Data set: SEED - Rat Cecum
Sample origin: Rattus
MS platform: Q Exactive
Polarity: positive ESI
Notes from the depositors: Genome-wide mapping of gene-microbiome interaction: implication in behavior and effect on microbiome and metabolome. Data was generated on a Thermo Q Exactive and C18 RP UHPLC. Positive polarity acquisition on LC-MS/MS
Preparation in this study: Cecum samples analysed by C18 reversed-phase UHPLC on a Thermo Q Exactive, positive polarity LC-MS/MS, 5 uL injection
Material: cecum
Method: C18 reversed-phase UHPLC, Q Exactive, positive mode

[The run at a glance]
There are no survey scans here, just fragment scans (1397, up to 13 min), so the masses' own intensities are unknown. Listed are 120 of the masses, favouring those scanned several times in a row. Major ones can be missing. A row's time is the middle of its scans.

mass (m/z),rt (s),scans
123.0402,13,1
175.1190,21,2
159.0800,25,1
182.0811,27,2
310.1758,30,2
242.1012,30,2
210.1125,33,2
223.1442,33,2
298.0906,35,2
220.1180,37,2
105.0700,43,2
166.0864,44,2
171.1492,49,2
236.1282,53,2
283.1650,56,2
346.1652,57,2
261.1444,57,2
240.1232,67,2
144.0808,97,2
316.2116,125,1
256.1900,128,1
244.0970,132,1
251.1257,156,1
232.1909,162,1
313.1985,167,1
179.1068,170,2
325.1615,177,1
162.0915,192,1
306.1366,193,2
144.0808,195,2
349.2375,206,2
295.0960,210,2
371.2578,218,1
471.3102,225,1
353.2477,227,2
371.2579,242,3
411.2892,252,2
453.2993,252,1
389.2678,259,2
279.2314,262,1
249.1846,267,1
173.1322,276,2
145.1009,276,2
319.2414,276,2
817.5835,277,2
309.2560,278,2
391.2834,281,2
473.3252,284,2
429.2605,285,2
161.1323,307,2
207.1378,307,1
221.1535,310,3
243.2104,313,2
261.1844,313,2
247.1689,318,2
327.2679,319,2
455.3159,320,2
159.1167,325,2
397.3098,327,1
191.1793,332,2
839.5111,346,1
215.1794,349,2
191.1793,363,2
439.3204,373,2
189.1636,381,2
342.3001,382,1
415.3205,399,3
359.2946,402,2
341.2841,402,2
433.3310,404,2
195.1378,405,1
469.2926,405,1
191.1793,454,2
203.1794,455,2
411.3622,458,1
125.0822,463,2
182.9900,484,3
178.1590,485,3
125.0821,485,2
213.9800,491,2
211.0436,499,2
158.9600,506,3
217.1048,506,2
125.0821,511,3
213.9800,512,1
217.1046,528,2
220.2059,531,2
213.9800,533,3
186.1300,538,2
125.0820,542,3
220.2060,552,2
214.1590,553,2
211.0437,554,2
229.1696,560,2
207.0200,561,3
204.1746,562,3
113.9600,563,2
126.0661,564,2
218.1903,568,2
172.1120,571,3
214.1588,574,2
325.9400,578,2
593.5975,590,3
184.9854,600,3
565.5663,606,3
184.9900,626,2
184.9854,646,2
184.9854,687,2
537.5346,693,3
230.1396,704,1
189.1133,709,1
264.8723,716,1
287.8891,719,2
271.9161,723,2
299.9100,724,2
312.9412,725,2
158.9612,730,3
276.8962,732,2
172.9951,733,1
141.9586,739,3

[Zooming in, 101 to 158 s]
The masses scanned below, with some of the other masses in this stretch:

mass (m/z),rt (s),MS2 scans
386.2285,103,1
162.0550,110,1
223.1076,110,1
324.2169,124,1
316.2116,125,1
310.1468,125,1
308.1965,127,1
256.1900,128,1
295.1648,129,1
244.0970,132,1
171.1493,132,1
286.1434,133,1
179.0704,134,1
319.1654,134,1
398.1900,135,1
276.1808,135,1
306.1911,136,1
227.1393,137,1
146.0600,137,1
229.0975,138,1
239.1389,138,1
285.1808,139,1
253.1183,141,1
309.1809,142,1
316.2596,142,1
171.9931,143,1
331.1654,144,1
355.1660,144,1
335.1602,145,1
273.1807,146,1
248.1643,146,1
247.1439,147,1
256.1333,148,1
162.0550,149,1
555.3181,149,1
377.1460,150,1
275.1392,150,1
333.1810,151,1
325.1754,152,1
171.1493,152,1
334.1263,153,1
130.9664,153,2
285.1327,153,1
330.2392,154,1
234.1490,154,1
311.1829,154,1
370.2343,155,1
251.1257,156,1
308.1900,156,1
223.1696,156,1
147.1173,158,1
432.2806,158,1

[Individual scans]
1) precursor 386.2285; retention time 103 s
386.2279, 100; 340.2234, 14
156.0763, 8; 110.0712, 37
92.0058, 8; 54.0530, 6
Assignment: Precursor loses CH2O2 to 340.2234. Ranked ion formulas (unconfirmed): C18H32N3O6+, score 0.84. If right, neutral C18H31N3O6, [M+H]+. Assuming C18H32N3O6+: fragment formulas: 340.2234 C17H30N3O4+, 156.0763 C6H10N3O2+, 110.0712 C5H8N3+. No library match.

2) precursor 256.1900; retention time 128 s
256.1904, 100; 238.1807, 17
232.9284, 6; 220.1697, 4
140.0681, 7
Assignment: Ion formula probably C14H26NO3+. (p = 0.72).
Peak assignments:
- 220.1697 = C14H22NO+ (2 H2O lost)
- 238.1807 = C14H24NO2+ (H2O lost)
- 256.1904 = precursor

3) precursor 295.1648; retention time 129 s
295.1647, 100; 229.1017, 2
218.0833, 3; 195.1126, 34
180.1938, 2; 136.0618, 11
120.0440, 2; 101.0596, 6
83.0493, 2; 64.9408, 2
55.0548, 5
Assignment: Composition C15H23N2O4+; not identified further. This scan alone may not settle the call. (p = 0.97).
Peak assignments:
- 55.0548 = C4H7+
- 83.0493 = C5H7O+
- 101.0596 = C5H9O2+ (C10H14N2O2 lost)
- 120.0440 = C7H6NO+ (C8H17NO3 lost)
- 195.1126 = C10H15N2O2+ (C5H8O2 lost)
- 295.1647 = precursor

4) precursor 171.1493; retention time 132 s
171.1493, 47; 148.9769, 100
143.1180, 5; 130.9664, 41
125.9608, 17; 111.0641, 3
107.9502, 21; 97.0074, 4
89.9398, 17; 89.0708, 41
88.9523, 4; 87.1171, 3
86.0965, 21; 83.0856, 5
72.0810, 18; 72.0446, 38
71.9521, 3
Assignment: Ion formula probably C9H19N2O+. Much of the strong signal is not assigned to this ion.

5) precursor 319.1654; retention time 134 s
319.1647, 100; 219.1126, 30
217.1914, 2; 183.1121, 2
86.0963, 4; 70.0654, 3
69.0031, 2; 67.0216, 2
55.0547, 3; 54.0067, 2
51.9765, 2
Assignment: C17H23N2O4+; most likely C17H22N2O4 as [M+H]+. No structure assigned. This scan alone may not settle the call. (p = 0.70).
Peak assignments:
- 55.0547 = C4H7+
- 70.0654 = C4H8N+
- 86.0963 = C5H12N+
- 183.1121 = C9H15N2O2+ (C8H8O2 lost)
- 219.1126 = C12H15N2O2+ (C5H8O2 lost)
- 319.1647 = precursor

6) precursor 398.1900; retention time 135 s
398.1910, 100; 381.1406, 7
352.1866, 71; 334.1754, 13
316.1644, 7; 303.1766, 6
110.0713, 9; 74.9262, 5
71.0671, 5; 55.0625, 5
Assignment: Ion formula probably C18H28N3O7+. (p = 0.64).
Peak assignments:
- 110.0713 = C5H8N3+
- 316.1644 = C17H22N3O3+
- 334.1754 = C17H24N3O4+ (CH2O2 + H2O lost)
- 352.1866 = C17H26N3O5+ (CH2O2 lost)
- 398.1910 = precursor

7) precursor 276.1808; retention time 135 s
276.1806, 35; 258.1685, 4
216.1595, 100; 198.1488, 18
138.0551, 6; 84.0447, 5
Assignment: Ion formula probably C13H26NO5+. (p = 0.73).
Peak assignments:
- 84.0447 = C4H6NO+ (C9H20O4 lost)
- 138.0551 = C7H8NO2+
- 198.1488 = C11H20NO2+ (C2H6O3 lost)
- 216.1595 = C11H22NO3+ (C2H4O2 lost)
- 276.1806 = precursor

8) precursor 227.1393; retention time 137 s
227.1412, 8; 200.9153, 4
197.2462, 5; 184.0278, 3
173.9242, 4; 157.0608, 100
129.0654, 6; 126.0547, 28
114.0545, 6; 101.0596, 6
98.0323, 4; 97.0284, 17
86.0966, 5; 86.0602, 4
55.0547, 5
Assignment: Tentatively pentobarbital, CCCC(C)C1(CC)C(=O)NC(=O)NC1=O (C11H18N2O3, [M+H]+). (p = 0.62).
Structure candidates for C11H18N2O3 [M+H]+, most likely first:
- pentobarbital, CCCC(C)C1(CC)C(=O)NC(=O)NC1=O, p=0.62
- Amobarbital, CCC1(CCC(C)C)C(=O)N=C(O)NC1=O, p=0.14
- 5-ethyl-5-pentan-3-yl-1,3-diazinane-2,4,6-trione, CCC(CC)C1(CC)C(=O)NC(=O)NC1=O, p=0.08
- other, p=0.16
Peak assignments:
- 55.0547 = C4H7+ (C7H12N2O3 lost)
- 86.0602 = C4H8NO+ (C7H11NO2 lost)
- 86.0966 = C5H12N+ (C6H7NO3 lost)
- 97.0284 = C5H5O2+ (C6H14N2O lost)
- 101.0596 = C5H9O2+ (C6H10N2O lost)
- 114.0545 = C5H8NO2+ (C6H11NO lost)
- 126.0547 = C6H8NO2+ (C5H11NO lost)
- 129.0654 = C5H9N2O2+ (C6H10O lost)
- 157.0608 = C6H9N2O3+ (C5H10 lost)
- 227.1412 = precursor

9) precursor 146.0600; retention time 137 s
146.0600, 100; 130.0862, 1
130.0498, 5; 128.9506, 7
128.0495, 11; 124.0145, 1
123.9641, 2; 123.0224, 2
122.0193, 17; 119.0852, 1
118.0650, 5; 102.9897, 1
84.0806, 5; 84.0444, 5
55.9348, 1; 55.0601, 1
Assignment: Composition C9H8NO+; not identified further.

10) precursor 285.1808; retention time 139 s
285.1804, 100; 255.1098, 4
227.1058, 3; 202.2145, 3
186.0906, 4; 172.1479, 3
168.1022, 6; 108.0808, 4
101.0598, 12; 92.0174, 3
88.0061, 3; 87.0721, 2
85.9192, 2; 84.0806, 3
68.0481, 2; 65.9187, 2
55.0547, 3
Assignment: C14H25N2O4+; most likely C14H24N2O4 as [M+H]+. No structure assigned. This scan alone may not settle the call. (p = 0.76).
Peak assignments:
- 55.0547 = C4H7+
- 84.0806 = C5H10N+
- 101.0598 = C5H9O2+ (C9H16N2O2 lost)
- 108.0808 = C7H10N+ (C7H15NO4 lost)
- 168.1022 = C9H14NO2+ (C5H11NO2 lost)
- 186.0906 = C12H12NO+
- 285.1804 = precursor

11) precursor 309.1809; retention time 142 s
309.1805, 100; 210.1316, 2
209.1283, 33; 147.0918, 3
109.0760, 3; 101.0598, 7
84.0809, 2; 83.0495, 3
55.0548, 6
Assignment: Ion formula probably C16H25N2O4+. (p = 0.58).
Peak assignments:
- 55.0548 = C4H7+
- 83.0495 = C5H7O+
- 84.0809 = C5H10N+
- 101.0598 = C5H9O2+
- 109.0760 = C6H9N2+
- 147.0918 = C9H11N2+ (C7H14O4 lost)
- 209.1283 = C11H17N2O2+ (C5H8O2 lost)
- 309.1805 = precursor

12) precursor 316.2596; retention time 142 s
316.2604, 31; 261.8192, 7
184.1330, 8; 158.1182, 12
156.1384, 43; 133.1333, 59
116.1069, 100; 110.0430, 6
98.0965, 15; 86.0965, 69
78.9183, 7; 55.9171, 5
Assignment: Ranked ion formulas (unconfirmed): C16H34N3O3+, score 0.57. If right, neutral C16H33N3O3, [M+H]+. Assuming C16H34N3O3+: assigned product ions: 184.1330 C10H18NO2+, 158.1182 C8H16NO2+, 156.1384 C9H18NO+, 133.1333 C6H17N2O+, 116.1069 C6H14NO+, 98.0965 C6H12N+, 86.0965 C5H12N+. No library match.

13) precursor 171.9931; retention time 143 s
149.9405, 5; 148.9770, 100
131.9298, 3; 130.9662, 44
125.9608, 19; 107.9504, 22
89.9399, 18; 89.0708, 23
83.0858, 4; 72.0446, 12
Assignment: Likely inorganic or metal-containing ion. (p = 0.80)

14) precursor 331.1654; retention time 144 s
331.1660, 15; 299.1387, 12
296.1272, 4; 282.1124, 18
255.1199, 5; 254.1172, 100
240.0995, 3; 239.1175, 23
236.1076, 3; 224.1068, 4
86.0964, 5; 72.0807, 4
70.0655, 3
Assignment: Ion formula probably C18H23N2O4+. (p = 0.62).
Peak assignments:
- 86.0964 = C5H12N+
- 224.1068 = C15H14NO+ (C3H9NO3 lost)
- 239.1175 = C15H15N2O+ (C3H8O3 lost)
- 254.1172 = C16H16NO2+ (C2H7NO2 lost)
- 282.1124 = C17H16NO3+
- 299.1387 = C17H19N2O3+ (CH4O lost)
- 331.1660 = precursor

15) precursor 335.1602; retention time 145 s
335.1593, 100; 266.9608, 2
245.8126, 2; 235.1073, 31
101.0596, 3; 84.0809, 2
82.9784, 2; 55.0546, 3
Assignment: Ion formula probably C17H23N2O5+. This scan alone may not settle the call. (p = 0.73).
Structure candidates for C17H22N2O5 [M+H]+, most likely first:
- tert-butyl 2-(4-nitrobenzoyl)piperidine-1-carboxylate, CC(C)(C)OC(=O)N1CCCCC1C(=O)c1ccc([N+](=O)[O-])cc1, p=0.15
- other, p=0.85
Peak assignments:
- 55.0546 = C4H7+
- 84.0809 = C5H10N+
- 101.0596 = C5H9O2+
- 235.1073 = C12H15N2O3+ (C5H8O2 lost)
- 335.1593 = precursor

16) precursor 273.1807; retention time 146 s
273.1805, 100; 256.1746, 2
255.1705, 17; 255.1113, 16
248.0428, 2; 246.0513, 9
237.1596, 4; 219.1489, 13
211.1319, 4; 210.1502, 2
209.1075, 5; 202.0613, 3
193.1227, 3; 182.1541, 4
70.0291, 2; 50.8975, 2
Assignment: Ion formula probably C13H25N2O4+. (p = 0.50).
Peak assignments:
- 70.0291 = C3H4NO+
- 182.1541 = C11H20NO+ (C2H5NO3 lost)
- 193.1227 = C12H17O2+
- 211.1319 = C12H19O3+ (CH6N2O lost)
- 219.1489 = C13H19N2O+ (3 H2O lost)
- 237.1596 = C13H21N2O2+ (2 H2O lost)
- 255.1705 = C13H23N2O3+ (H2O lost)
- 273.1805 = precursor

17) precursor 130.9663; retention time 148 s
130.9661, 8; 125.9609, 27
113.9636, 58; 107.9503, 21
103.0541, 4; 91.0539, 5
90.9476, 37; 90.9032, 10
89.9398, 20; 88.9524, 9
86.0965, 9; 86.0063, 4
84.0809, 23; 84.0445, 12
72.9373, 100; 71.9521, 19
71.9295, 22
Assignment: Likely inorganic or metal-containing ion. (p = 0.80)

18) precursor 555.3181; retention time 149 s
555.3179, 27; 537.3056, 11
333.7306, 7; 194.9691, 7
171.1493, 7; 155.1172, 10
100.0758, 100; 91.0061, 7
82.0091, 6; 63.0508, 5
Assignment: Small ions: 171.1493 C9H19N2O+, 100.0758 C5H10NO+. Formula: undetermined. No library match.

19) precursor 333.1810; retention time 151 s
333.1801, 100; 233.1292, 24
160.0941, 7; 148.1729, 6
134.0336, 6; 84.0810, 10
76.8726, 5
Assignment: C18H25N2O4+; most likely C18H24N2O4 as [M+H]+. No structure assigned. (p = 0.74).
Peak assignments:
- 84.0810 = C5H10N+
- 233.1292 = C13H17N2O2+ (C5H8O2 lost)
- 333.1801 = precursor

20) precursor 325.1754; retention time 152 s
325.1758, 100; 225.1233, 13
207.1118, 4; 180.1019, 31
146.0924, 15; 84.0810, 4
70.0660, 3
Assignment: Ion formula probably C16H25N2O5+. This scan alone may not settle the call. (p = 0.76).
Peak assignments:
- 70.0660 = C4H8N+
- 84.0810 = C5H10N+
- 180.1019 = C10H14NO2+ (C6H11NO3 lost)
- 207.1118 = C11H15N2O2+ (C5H10O3 lost)
- 225.1233 = C11H17N2O3+ (C5H8O2 lost)
- 325.1758 = precursor

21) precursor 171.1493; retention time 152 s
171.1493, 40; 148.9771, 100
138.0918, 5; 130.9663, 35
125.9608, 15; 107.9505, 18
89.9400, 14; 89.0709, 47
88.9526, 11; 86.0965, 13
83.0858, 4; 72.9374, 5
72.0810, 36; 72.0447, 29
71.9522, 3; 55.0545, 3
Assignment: Ion formula probably C9H19N2O+. Much of the strong signal is not assigned to this ion.

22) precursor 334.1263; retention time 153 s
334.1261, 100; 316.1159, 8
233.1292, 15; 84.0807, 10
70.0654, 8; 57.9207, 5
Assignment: Ion formula probably C15H21NNaO6+. This scan alone may not settle the call. (p = 0.83).
Peak assignments:
- 70.0654 = C4H8N+
- 84.0807 = C5H10N+
- 316.1159 = C15H19NNaO5+ (H2O lost)
- 334.1261 = precursor

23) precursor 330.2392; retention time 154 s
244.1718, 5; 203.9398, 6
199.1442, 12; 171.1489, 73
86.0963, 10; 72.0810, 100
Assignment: C16H32N3O4+; most likely C16H31N3O4 as [M+H]+. No structure assigned. (p = 0.98).
Structure candidates for C16H31N3O4 [M+H]+, most likely first:
- Val-Val-Leu, CC(C)CC(NC(=O)C(NC(=O)C(N)C(C)C)C(C)C)C(=O)O, p=0.29
- Val-Val-Ile, CCC(C)C(NC(=O)C(NC(=O)C(N)C(C)C)C(C)C)C(=O)O, p=0.18
- other, p=0.53
Peak assignments:
- 72.0810 = C4H10N+
- 86.0963 = C5H12N+
- 171.1489 = C9H19N2O+ (C7H13NO3 lost)
- 199.1442 = C10H19N2O2+ (C6H13NO2 lost)

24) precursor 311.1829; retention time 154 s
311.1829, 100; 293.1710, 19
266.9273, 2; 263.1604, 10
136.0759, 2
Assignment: Ion formula probably C15H28NaO5+.

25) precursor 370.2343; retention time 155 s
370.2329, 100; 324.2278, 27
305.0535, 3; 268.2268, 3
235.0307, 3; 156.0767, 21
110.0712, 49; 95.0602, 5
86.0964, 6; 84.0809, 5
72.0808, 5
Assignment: Ion formula probably C18H32N3O5+. (p = 0.84).
Peak assignments:
- 72.0808 = C4H10N+
- 84.0809 = C5H10N+
- 86.0964 = C5H12N+
- 95.0602 = C5H7N2+
- 110.0712 = C5H8N3+
- 156.0767 = C6H10N3O2+
- 268.2268 = C16H30NO2+ (C2H2N2O3 lost)
- 324.2278 = C17H30N3O3+ (CH2O2 lost)
- 370.2329 = precursor

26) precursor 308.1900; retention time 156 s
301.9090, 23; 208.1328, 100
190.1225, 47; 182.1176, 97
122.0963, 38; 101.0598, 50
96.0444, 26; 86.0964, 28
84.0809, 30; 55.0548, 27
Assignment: Small ions: 122.0963 C8H12N+, 101.0598 C5H9O2+, 96.0444 C5H6NO+, 86.0964 C5H12N+, 84.0809 C5H10N+, 55.0548 C4H7+. Commonly read as 86.0964 (leucine or isoleucine immonium), 84.0809 (lysine or pipecolate immonium), though other structures fit. Formula: undetermined. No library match.

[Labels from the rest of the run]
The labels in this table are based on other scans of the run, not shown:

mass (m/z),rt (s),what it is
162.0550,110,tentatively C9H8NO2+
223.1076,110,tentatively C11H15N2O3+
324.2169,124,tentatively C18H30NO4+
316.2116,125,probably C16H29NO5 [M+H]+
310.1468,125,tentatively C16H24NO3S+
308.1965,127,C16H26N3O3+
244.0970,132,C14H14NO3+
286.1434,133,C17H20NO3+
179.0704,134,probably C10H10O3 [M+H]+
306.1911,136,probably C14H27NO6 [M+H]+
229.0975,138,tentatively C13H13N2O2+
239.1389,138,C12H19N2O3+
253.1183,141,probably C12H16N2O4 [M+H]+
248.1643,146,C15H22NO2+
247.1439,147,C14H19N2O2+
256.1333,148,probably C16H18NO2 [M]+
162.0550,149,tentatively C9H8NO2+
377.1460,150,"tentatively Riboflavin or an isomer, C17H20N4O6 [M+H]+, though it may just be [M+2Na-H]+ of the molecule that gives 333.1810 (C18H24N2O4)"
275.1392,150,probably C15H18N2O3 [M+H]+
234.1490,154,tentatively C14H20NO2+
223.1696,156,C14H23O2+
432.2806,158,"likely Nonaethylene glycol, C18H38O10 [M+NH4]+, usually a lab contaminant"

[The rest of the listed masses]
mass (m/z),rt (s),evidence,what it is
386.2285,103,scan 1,unknown
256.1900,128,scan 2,tentatively C14H26NO3+
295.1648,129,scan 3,probably C15H23N2O4+
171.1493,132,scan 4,tentatively C9H19N2O+ (the spectrum may be mixed)
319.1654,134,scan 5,probably C17H22N2O4 [M+H]+
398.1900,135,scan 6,tentatively C18H28N3O7+
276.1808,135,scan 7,tentatively C13H26NO5+
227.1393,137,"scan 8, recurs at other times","tentatively pentobarbital, C11H18N2O3 [M+H]+ (perhaps background, or a peak's tail)"
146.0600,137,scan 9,probably C9H8NO+
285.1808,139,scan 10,probably C14H24N2O4 [M+H]+
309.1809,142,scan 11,tentatively C16H25N2O4+
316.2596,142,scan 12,unknown
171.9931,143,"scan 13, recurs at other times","probably an inorganic or metal-containing ion (perhaps background, or a peak's tail)"
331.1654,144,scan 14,tentatively C18H23N2O4+
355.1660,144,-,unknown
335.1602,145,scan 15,tentatively C17H23N2O5+
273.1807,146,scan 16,tentatively C13H25N2O4+
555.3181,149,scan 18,unknown
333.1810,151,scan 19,probably C18H24N2O4 [M+H]+
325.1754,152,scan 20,tentatively C16H25N2O5+
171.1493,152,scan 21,tentatively C9H19N2O+ (the spectrum may be mixed)
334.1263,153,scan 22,tentatively C15H21NNaO6+
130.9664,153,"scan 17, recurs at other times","probably an inorganic or metal-containing ion (perhaps background, or a peak's tail)"
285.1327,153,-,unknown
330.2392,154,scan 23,probably C16H31N3O4 [M+H]+
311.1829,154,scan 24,tentatively C15H28NaO5+
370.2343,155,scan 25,tentatively C18H32N3O5+
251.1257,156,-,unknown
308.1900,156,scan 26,unknown
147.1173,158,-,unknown